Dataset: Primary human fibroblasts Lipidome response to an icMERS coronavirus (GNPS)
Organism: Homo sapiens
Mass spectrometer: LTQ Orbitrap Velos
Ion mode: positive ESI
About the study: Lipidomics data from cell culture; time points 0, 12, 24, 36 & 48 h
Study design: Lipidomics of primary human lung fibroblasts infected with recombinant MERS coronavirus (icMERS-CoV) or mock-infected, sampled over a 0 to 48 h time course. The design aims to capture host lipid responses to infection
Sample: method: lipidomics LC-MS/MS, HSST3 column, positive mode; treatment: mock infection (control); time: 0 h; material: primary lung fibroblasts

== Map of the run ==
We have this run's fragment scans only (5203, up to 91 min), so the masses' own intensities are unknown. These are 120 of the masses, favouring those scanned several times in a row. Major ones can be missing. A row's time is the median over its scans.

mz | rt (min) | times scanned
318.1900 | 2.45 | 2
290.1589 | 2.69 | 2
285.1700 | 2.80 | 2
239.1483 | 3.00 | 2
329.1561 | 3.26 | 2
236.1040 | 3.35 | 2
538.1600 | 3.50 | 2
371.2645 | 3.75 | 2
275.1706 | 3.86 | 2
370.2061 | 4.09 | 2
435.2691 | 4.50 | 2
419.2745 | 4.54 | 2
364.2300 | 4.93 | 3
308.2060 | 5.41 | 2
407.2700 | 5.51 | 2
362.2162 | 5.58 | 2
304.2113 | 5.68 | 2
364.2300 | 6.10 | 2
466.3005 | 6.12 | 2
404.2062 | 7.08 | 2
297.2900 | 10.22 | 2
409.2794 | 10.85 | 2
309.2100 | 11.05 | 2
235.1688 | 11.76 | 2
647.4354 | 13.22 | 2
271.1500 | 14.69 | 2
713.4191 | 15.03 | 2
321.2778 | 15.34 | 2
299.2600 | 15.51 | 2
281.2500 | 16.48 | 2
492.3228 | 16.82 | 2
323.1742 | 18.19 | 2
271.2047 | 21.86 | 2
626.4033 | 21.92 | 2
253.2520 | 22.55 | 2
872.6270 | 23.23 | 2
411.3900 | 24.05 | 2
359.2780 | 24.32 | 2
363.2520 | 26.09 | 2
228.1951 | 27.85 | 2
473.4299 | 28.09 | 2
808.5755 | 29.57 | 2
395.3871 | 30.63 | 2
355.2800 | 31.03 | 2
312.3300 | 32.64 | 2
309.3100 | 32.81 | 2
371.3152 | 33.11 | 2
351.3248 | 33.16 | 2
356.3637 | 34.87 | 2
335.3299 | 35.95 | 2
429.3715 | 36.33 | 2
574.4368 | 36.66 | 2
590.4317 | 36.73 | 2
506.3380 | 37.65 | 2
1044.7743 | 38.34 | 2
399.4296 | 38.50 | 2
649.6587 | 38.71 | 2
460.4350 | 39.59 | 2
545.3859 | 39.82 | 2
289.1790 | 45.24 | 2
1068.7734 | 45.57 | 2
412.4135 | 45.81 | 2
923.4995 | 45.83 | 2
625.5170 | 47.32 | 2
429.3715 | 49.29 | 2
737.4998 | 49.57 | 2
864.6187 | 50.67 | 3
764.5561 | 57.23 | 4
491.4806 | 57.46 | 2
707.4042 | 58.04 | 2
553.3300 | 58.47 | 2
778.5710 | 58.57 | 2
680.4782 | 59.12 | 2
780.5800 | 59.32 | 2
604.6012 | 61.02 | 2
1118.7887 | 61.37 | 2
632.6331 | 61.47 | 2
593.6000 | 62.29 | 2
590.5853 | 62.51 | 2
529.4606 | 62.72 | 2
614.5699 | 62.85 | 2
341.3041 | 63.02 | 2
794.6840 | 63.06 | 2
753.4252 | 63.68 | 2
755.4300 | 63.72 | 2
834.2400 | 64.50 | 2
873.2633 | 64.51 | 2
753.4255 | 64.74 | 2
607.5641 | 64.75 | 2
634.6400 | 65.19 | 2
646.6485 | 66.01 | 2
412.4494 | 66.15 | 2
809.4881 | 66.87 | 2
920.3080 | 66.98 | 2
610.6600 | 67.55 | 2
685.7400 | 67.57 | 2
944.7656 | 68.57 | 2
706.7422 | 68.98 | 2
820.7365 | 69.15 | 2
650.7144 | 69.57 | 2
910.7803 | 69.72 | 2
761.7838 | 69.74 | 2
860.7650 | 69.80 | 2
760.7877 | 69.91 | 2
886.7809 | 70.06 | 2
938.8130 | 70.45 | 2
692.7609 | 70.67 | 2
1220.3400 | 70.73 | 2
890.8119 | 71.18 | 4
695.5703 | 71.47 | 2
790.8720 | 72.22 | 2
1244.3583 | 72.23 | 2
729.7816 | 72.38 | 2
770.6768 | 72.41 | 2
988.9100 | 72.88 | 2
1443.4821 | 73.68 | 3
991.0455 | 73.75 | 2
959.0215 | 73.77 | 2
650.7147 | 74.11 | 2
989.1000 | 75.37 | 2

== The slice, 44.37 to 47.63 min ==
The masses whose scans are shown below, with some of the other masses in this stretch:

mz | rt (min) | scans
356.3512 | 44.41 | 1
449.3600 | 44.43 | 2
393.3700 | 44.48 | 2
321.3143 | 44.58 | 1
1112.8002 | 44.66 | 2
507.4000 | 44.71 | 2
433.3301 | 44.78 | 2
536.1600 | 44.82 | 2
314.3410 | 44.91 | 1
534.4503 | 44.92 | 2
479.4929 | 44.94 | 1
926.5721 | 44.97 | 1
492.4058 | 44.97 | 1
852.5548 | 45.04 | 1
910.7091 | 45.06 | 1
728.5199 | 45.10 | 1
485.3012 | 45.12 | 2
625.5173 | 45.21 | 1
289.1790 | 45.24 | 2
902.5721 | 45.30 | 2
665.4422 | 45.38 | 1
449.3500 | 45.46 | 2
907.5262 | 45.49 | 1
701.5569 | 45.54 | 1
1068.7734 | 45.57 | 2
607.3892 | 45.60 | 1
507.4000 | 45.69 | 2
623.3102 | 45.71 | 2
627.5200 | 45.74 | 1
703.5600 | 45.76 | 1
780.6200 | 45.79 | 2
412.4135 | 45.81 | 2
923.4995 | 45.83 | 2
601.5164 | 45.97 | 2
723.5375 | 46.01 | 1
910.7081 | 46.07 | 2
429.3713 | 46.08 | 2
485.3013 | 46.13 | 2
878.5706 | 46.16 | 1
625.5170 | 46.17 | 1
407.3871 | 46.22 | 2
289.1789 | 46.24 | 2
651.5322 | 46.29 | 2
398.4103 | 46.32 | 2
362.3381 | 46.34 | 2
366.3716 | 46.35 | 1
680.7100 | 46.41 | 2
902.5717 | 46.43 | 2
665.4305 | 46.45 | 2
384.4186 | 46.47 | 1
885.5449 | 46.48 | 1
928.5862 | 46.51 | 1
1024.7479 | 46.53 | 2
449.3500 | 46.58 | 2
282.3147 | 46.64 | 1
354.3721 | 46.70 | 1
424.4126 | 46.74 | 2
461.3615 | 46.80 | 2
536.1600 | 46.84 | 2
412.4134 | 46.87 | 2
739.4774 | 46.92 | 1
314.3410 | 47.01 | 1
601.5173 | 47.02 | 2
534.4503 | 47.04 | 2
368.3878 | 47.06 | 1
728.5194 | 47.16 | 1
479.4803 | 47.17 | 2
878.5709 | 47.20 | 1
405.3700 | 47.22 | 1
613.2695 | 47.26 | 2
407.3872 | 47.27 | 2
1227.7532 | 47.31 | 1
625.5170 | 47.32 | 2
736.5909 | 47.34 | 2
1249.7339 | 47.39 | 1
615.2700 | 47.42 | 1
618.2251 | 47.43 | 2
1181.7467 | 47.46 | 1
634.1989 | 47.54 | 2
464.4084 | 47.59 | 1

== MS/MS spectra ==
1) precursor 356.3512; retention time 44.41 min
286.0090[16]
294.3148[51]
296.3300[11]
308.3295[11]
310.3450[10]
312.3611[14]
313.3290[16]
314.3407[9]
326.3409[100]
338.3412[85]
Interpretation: Likely formula C22H45NO2 ([M+H]+, ion C22H46NO2+).
Peak formulas, by exact mass:
- 294.3148: C20H40N+
- 296.3300: C20H42N+
- 308.3295: C21H42N+
- 310.3450: C21H44N+
- 312.3611: C21H46N+
- 314.3407: C20H44NO+
- 326.3409: C21H44NO+
- 338.3412: C22H44NO+

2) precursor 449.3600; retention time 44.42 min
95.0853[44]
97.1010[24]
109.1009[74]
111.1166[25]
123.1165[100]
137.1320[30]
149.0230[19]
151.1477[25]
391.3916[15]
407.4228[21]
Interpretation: Candidate ion formulas, none certain: C28H49O4+ 0.56. Under C28H49O4+: peaks explained: 151.1477 C11H19+, 149.0230 C8H5O3+, 137.1320 C10H17+, 123.1165 C9H15+, 111.1166 C8H15+, 109.1009 C8H13+, 97.1010 C7H13+, 95.0853 C7H11+. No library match. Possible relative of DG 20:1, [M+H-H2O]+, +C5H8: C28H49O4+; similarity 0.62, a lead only.

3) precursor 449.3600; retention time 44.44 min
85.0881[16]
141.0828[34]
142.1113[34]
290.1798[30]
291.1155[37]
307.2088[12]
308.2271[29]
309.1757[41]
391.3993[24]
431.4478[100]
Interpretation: Formula: undetermined. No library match.

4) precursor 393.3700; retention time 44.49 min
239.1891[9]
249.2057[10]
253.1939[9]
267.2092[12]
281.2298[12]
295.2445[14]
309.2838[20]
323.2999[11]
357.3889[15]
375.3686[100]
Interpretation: Best ion formula, uncertain: C26H49O2+. This scan alone may not settle the call. Much of the strong signal is not assigned to this ion.

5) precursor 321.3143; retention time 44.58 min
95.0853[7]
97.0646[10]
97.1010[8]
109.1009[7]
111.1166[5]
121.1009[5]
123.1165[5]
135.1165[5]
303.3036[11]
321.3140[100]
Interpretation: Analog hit: Lactobacillic acid | CCCCCCC1CC1CCCCCCCCCC(=O)O | [M+H-H2O]+ | delta +42.0470 | +C3H6. That gives C22H41O+.
Peak formulas, by exact mass:
- 95.0853: C7H11+
- 97.0646: C6H9O+
- 97.1010: C7H13+
- 109.1009: C8H13+
- 111.1166: C8H15+
- 121.1009: C9H13+
- 123.1165: C9H15+
- 135.1165: C10H15+
- 303.3036: C22H39+
- 321.3140: C22H41O+ (precursor)

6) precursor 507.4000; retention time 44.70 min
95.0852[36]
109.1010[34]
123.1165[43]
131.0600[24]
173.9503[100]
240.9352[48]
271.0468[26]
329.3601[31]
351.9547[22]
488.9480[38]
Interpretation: By mass alone: 131.0600 C8H7N2+, 123.1165 C9H15+, 109.1010 C8H13+, 95.0852 C7H11+. Formula: undetermined. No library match.

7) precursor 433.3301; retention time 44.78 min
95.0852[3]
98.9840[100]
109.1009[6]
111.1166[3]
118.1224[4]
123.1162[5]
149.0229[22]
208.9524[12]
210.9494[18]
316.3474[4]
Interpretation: Best ion formula, uncertain: C27H45O4+. This scan alone may not settle the call.

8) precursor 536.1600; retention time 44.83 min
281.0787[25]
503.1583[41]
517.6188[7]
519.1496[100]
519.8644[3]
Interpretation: Reads as siloxane background ion. This scan alone may not settle the call.

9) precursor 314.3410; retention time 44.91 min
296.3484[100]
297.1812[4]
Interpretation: Best ion formula, uncertain: C20H44NO+. This scan alone may not settle the call. Much of the strong signal is not assigned to this ion.

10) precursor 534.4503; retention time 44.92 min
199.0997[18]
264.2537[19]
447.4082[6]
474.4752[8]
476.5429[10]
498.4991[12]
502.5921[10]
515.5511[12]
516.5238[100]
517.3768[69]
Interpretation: Best ion formula, uncertain: C33H60NO4+. This scan alone may not settle the call. Much of the strong signal is not assigned to this ion.

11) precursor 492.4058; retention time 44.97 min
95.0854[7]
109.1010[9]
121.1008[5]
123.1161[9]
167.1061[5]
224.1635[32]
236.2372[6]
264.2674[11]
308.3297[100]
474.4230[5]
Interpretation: Candidate ion formulas, none certain: C27H58NO4S+ 0.57; C30H54NO4+ 0.20. Under C27H58NO4S+: fragment formulas: 308.3297 C21H42N+, 264.2674 C18H34N+, 236.2372 C16H30N+, 224.1635 C13H22NO2+, 167.1061 C10H15O2+, 123.1161 C9H15+, 121.1008 C9H13+, 109.1010 C8H13+, 95.0854 C7H11+. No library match.

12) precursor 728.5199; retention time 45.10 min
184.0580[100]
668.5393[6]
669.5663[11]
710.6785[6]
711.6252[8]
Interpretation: Best ion formula, uncertain: C40H75NO8P+.

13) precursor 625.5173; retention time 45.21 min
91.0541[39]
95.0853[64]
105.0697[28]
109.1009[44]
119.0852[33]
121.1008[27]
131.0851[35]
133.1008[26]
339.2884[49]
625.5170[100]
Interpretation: Likely formula C41H70O5 ([M+H-H2O]+, ion C41H69O4+). Class: Glycerolipids.
Peak formulas, by exact mass:
- 91.0541: C7H7+
- 95.0853: C7H11+
- 105.0697: C8H9+
- 109.1009: C8H13+
- 119.0852: C9H11+
- 121.1008: C9H13+
- 131.0851: C10H11+
- 133.1008: C10H13+
- 339.2884: C21H39O3+
- 625.5170: C41H69O4+ (precursor)

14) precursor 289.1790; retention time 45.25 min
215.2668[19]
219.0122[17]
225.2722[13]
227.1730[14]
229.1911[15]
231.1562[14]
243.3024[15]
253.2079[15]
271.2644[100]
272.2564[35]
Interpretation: The ion is C18H25O3+. This scan alone may not settle the call. Much of the strong signal is not assigned to this ion.

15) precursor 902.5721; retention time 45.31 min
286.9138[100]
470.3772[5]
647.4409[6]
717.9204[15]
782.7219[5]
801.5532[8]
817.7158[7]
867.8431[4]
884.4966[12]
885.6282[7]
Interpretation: Best ion formula, uncertain: C47H85NO13P+. Much of the strong signal is not assigned to this ion.

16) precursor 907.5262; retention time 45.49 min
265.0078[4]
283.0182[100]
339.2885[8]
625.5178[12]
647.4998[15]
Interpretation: Likely formula C47H81O13P ([M+Na]+, ion C47H81NaO13P+).
Peak formulas, by exact mass:
- 265.0078: C6H11NaO8P+
- 283.0182: C6H13NaO9P+
- 339.2885: C21H39O3+

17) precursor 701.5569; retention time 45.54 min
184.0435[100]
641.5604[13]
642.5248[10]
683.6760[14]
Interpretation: Probably SM 34:2;O2, C39H77N2O6P, as [M+H]+. This scan alone may not settle the call.

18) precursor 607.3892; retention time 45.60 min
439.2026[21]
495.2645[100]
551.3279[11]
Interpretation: Likely formula C38H55O4P ([M+H]+, ion C38H56O4P+). Class: Organic phosphoric acids and derivatives.
Peak formulas, by exact mass:
- 439.2026: C26H32O4P+
- 495.2645: C30H40O4P+
- 551.3279: C34H48O4P+
Structure candidates for C38H55O4P [M+H]+, most likely first:
- CC(C)(C)c1ccc(OP(=O)(Oc2ccc(C(C)(C)C)cc2C(C)(C)C)Oc2ccc(C(C)(C)C)cc2C(C)(C)C)cc1 (in silico) (0.16)
- (2-tert-butylphenyl) bis(2,4-ditert-butylphenyl) phosphate, CC(C)(C)c1ccc(OP(=O)(Oc2ccccc2C(C)(C)C)Oc2ccc(C(C)(C)C)cc2C(C)(C)C)c(C(C)(C)C)c1 (0.04)
- something else (0.80)

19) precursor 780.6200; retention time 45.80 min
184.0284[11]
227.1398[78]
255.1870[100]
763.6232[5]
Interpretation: The ion is C42H86NO11+. This scan alone may not settle the call. Much of the strong signal is not assigned to this ion.

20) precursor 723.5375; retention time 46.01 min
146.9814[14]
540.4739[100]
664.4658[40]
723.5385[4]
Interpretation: Lipid SM 34:2;O2 (C39H77N2O6P, [M+Na]+); chains and positions are not fixed.
Peak formulas, by exact mass:
- 146.9814: C2H5NaO4P+
- 664.4658: C36H68NNaO6P+
- 723.5385: C39H77N2NaO6P+ (precursor)

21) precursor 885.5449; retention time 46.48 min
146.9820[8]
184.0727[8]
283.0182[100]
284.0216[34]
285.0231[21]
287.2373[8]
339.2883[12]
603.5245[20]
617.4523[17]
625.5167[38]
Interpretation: Best ion formula, uncertain: C47H82O13P+.
Peak formulas, by exact mass:
- 287.2373: C20H31O+
- 339.2883: C21H39O3+
- 617.4523: C34H66O7P+

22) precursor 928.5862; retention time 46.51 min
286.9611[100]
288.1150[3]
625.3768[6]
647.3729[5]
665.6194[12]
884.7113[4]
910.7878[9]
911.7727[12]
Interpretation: Best ion formula, uncertain: C49H87NO13P+. This scan alone may not settle the call.
Peak formulas, by exact mass:
- 647.3729: C29H60O13P+
- 665.6194: C46H81O2+

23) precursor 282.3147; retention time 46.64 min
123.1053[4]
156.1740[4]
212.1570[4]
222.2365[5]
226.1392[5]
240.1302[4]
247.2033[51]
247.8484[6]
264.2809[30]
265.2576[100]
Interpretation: Best ion formula, uncertain: C19H40N+. Much of the strong signal is not assigned to this ion.

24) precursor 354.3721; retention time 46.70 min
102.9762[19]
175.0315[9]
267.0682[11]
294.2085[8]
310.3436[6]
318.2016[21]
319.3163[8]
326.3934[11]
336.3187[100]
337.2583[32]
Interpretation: Best ion formula, uncertain: C23H48NO+. This scan alone may not settle the call.

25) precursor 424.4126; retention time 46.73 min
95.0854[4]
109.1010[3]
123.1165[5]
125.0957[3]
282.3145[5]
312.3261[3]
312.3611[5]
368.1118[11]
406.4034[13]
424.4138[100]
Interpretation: Best ion formula, uncertain: C27H54NO2+. Another ion of the same compound would help confirm this.
Peak formulas, by exact mass:
- 95.0854: C7H11+
- 109.1010: C8H13+
- 123.1165: C9H15+
- 125.0957: C8H13O+
- 282.3145: C19H40N+
- 312.3261: C20H42NO+
- 312.3611: C21H46N+
- 406.4034: C27H52NO+
- 424.4138: C27H54NO2+ (precursor)

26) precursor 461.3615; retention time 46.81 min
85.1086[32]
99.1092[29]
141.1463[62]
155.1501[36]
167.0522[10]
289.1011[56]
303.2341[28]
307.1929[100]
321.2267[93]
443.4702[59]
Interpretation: The ion is C29H49O4+. This scan alone may not settle the call. Much of the strong signal is not assigned to this ion.

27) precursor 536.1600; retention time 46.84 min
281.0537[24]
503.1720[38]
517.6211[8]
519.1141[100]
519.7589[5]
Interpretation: Reads as siloxane background ion. This scan alone may not settle the call.

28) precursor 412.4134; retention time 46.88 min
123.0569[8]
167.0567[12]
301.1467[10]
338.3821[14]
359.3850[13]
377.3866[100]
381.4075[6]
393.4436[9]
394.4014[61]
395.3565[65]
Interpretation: Best ion formula, uncertain: C26H54NO2+. Much of the strong signal is not assigned to this ion.

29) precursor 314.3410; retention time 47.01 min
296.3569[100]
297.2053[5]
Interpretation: Best ion formula, uncertain: C20H44NO+. This scan alone may not settle the call.

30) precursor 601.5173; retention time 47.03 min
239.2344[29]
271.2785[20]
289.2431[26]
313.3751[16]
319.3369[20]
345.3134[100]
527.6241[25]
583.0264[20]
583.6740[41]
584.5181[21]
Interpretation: The ion is C39H69O4+. This scan alone may not settle the call.

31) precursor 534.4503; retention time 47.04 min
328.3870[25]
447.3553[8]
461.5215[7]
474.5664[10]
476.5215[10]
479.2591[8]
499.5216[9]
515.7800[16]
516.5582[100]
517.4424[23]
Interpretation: Best ion formula, uncertain: C33H60NO4+. This scan alone may not settle the call. Much of the strong signal is not assigned to this ion.

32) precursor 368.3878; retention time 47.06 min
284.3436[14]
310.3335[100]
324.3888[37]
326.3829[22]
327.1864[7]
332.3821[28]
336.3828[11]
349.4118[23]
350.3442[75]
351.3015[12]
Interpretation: Best ion formula, uncertain: C24H50NO+. This scan alone may not settle the call.

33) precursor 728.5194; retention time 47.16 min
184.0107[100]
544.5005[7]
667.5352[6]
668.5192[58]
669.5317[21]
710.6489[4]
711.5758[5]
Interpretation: Best ion formula, uncertain: C40H75NO8P+. This scan alone may not settle the call. Much of the strong signal is not assigned to this ion.

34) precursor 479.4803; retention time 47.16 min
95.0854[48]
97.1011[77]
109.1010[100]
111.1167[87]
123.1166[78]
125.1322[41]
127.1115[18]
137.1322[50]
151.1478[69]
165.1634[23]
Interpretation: A weak lead: FA 32:1, C32H62O2, [M+H]+. This scan alone may not settle the call.
Peak formulas, by exact mass:
- 95.0854: C7H11+
- 97.1011: C7H13+
- 109.1010: C8H13+
- 111.1167: C8H15+
- 123.1166: C9H15+
- 125.1322: C9H17+
- 127.1115: C8H15O+
- 137.1322: C10H17+
- 151.1478: C11H19+
- 165.1634: C12H21+

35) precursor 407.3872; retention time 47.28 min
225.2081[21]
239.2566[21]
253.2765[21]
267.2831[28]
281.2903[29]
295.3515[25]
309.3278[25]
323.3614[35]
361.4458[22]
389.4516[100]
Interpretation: The ion is C27H51O2+. This scan alone may not settle the call. Much of the strong signal is not assigned to this ion.

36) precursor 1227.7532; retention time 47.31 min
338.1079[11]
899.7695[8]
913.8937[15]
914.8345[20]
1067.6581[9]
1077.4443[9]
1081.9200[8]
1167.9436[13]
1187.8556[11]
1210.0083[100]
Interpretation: Best ion formula, uncertain: C60H111N2O23+. Another ion of the same compound would help confirm this. Much of the strong signal is not assigned to this ion.

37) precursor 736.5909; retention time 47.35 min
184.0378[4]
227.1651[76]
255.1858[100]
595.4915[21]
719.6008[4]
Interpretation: The ion is C40H82NO10+. This scan alone may not settle the call. Much of the strong signal is not assigned to this ion.

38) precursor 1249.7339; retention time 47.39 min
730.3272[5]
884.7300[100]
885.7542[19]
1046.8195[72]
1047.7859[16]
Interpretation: [M+Na]+ of C60H110N2O23; a weak lead is CCCCCCCCCCCCCC=CC(O)C(COC1OC(CO)C(OC2OC(CO)C(OC3OC(CO)C(O)C(O)C3NC(C)=O)C(OC3OC(CO)C(O)C(O)C3O)C2O)C(O)C1O)NC(=O)CCCCCCCCCCCCCCC or something close to it. Class: Sphingolipids. This scan alone may not settle the call.
Peak formulas, by exact mass:
- 730.3272: C32H53NNaO16+

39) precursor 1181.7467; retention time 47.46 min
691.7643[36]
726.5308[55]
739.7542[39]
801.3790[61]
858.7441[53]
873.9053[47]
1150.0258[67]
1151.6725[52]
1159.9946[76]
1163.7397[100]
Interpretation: Best ion formula, uncertain: C59H109N2O21+. This scan alone may not settle the call.

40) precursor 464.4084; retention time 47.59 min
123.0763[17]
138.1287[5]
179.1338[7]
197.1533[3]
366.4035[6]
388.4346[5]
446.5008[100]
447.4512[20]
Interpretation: Best ion formula, uncertain: C29H54NO3+. This scan alone may not settle the call. Much of the strong signal is not assigned to this ion.

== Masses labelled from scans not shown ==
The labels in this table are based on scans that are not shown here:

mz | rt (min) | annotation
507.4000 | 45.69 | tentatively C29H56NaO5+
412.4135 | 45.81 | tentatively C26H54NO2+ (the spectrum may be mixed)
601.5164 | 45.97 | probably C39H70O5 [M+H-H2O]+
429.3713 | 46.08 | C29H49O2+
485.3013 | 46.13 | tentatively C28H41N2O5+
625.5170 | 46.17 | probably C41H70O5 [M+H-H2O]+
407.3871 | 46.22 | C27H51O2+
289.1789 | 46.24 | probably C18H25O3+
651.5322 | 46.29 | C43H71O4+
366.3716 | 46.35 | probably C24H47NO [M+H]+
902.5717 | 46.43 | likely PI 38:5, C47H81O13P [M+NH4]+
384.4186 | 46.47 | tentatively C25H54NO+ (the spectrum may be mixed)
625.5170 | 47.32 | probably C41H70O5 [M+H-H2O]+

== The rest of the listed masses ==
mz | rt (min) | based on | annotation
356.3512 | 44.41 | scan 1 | probably C22H45NO2 [M+H]+
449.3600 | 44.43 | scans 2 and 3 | unknown
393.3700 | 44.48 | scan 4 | tentatively C26H49O2+ (the spectrum may be mixed)
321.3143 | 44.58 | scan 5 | C22H41O+
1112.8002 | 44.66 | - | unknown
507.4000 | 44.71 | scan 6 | unknown
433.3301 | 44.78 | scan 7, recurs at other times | tentatively C27H45O4+ (perhaps background, or a peak's tail)
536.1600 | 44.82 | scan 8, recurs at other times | probably a siloxane background ion (perhaps background, or a peak's tail)
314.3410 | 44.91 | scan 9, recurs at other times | tentatively C20H44NO+ (the spectrum may be mixed) (perhaps background, or a peak's tail)
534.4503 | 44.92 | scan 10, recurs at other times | tentatively C33H60NO4+ (the spectrum may be mixed) (perhaps background, or a peak's tail)
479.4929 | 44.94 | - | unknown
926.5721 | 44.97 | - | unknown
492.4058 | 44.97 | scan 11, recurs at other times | unknown (perhaps background, or a peak's tail)
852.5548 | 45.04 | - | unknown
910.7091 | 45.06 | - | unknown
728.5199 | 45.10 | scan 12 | tentatively C40H75NO8P+
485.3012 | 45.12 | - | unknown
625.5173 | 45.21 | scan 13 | probably C41H70O5 [M+H-H2O]+
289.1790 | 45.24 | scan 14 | probably C18H25O3+ (the spectrum may be mixed)
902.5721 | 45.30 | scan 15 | tentatively C47H85NO13P+ (the spectrum may be mixed)
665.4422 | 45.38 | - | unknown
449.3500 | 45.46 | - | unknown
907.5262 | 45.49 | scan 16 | probably C47H81O13P [M+Na]+
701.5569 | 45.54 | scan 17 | likely SM 34:2;O2, C39H77N2O6P [M+H]+
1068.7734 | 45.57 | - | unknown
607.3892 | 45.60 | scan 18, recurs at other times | probably C38H55O4P [M+H]+ (perhaps background, or a peak's tail)
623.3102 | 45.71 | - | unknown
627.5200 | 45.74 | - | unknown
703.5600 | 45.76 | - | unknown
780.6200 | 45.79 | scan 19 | probably C42H86NO11+ (the spectrum may be mixed)
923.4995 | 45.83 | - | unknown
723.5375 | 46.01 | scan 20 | SM 34:2;O2, C39H77N2O6P [M+Na]+
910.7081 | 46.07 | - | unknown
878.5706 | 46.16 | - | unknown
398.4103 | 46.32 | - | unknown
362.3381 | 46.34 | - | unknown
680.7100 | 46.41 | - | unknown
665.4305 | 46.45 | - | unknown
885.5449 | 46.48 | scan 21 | tentatively C47H82O13P+
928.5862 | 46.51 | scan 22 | tentatively C49H87NO13P+
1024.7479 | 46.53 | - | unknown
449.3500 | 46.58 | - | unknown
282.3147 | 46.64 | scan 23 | tentatively C19H40N+ (the spectrum may be mixed)
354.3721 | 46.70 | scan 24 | tentatively C23H48NO+
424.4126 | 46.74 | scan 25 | tentatively C27H54NO2+
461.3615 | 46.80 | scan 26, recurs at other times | probably C29H49O4+ (the spectrum may be mixed) (perhaps background, or a peak's tail)
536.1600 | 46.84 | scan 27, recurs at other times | probably a siloxane background ion (perhaps background, or a peak's tail)
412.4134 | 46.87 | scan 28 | tentatively C26H54NO2+ (the spectrum may be mixed)
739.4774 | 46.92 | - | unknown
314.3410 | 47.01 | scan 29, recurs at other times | tentatively C20H44NO+ (perhaps background, or a peak's tail)
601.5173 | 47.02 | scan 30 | probably C39H69O4+
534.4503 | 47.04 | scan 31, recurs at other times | tentatively C33H60NO4+ (the spectrum may be mixed) (perhaps background, or a peak's tail)
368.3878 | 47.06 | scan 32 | tentatively C24H50NO+
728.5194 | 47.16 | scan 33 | tentatively C40H75NO8P+ (the spectrum may be mixed)
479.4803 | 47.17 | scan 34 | tentatively FA 32:1, C32H62O2 [M+H]+
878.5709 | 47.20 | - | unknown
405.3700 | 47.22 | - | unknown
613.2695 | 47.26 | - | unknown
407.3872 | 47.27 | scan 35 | probably C27H51O2+ (the spectrum may be mixed)
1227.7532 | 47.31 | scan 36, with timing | probably [M+H]+ of the molecule that gives 1249.7339 (C60H110N2O23)
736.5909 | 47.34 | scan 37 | probably C40H82NO10+ (the spectrum may be mixed)
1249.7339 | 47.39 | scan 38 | tentatively CCCCCCCCCCCCCC=CC(O)C(COC1OC(CO)C(OC2OC(CO)C(OC3OC(CO)C(O)C(O)C3NC(C)=O)C(OC3OC(CO)C(O)C(O)C3O)C2O)C(O)C1O)NC(=O)CCCCCCCCCCCCCCC or an isomer, C60H110N2O23 [M+Na]+
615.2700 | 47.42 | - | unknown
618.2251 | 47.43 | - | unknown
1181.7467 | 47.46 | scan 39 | tentatively C59H109N2O21+
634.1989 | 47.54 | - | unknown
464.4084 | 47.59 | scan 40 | tentatively C29H54NO3+ (the spectrum may be mixed)

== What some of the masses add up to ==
- At 47.39 min, 2 masses probably come from one molecule, tentatively CCCCCCCCCCCCCC=CC(O)C(COC1OC(CO)C(OC2OC(CO)C(OC3OC(CO)C(O)C(O)C3NC(C)=O)C(OC3OC(CO)C(O)C(O)C3O)C2O)C(O)C1O)NC(=O)CCCCCCCCCCCCCCC or an isomer (C60H110N2O23): 1249.7339 [M+Na]+ and 1227.7532 [M+H]+.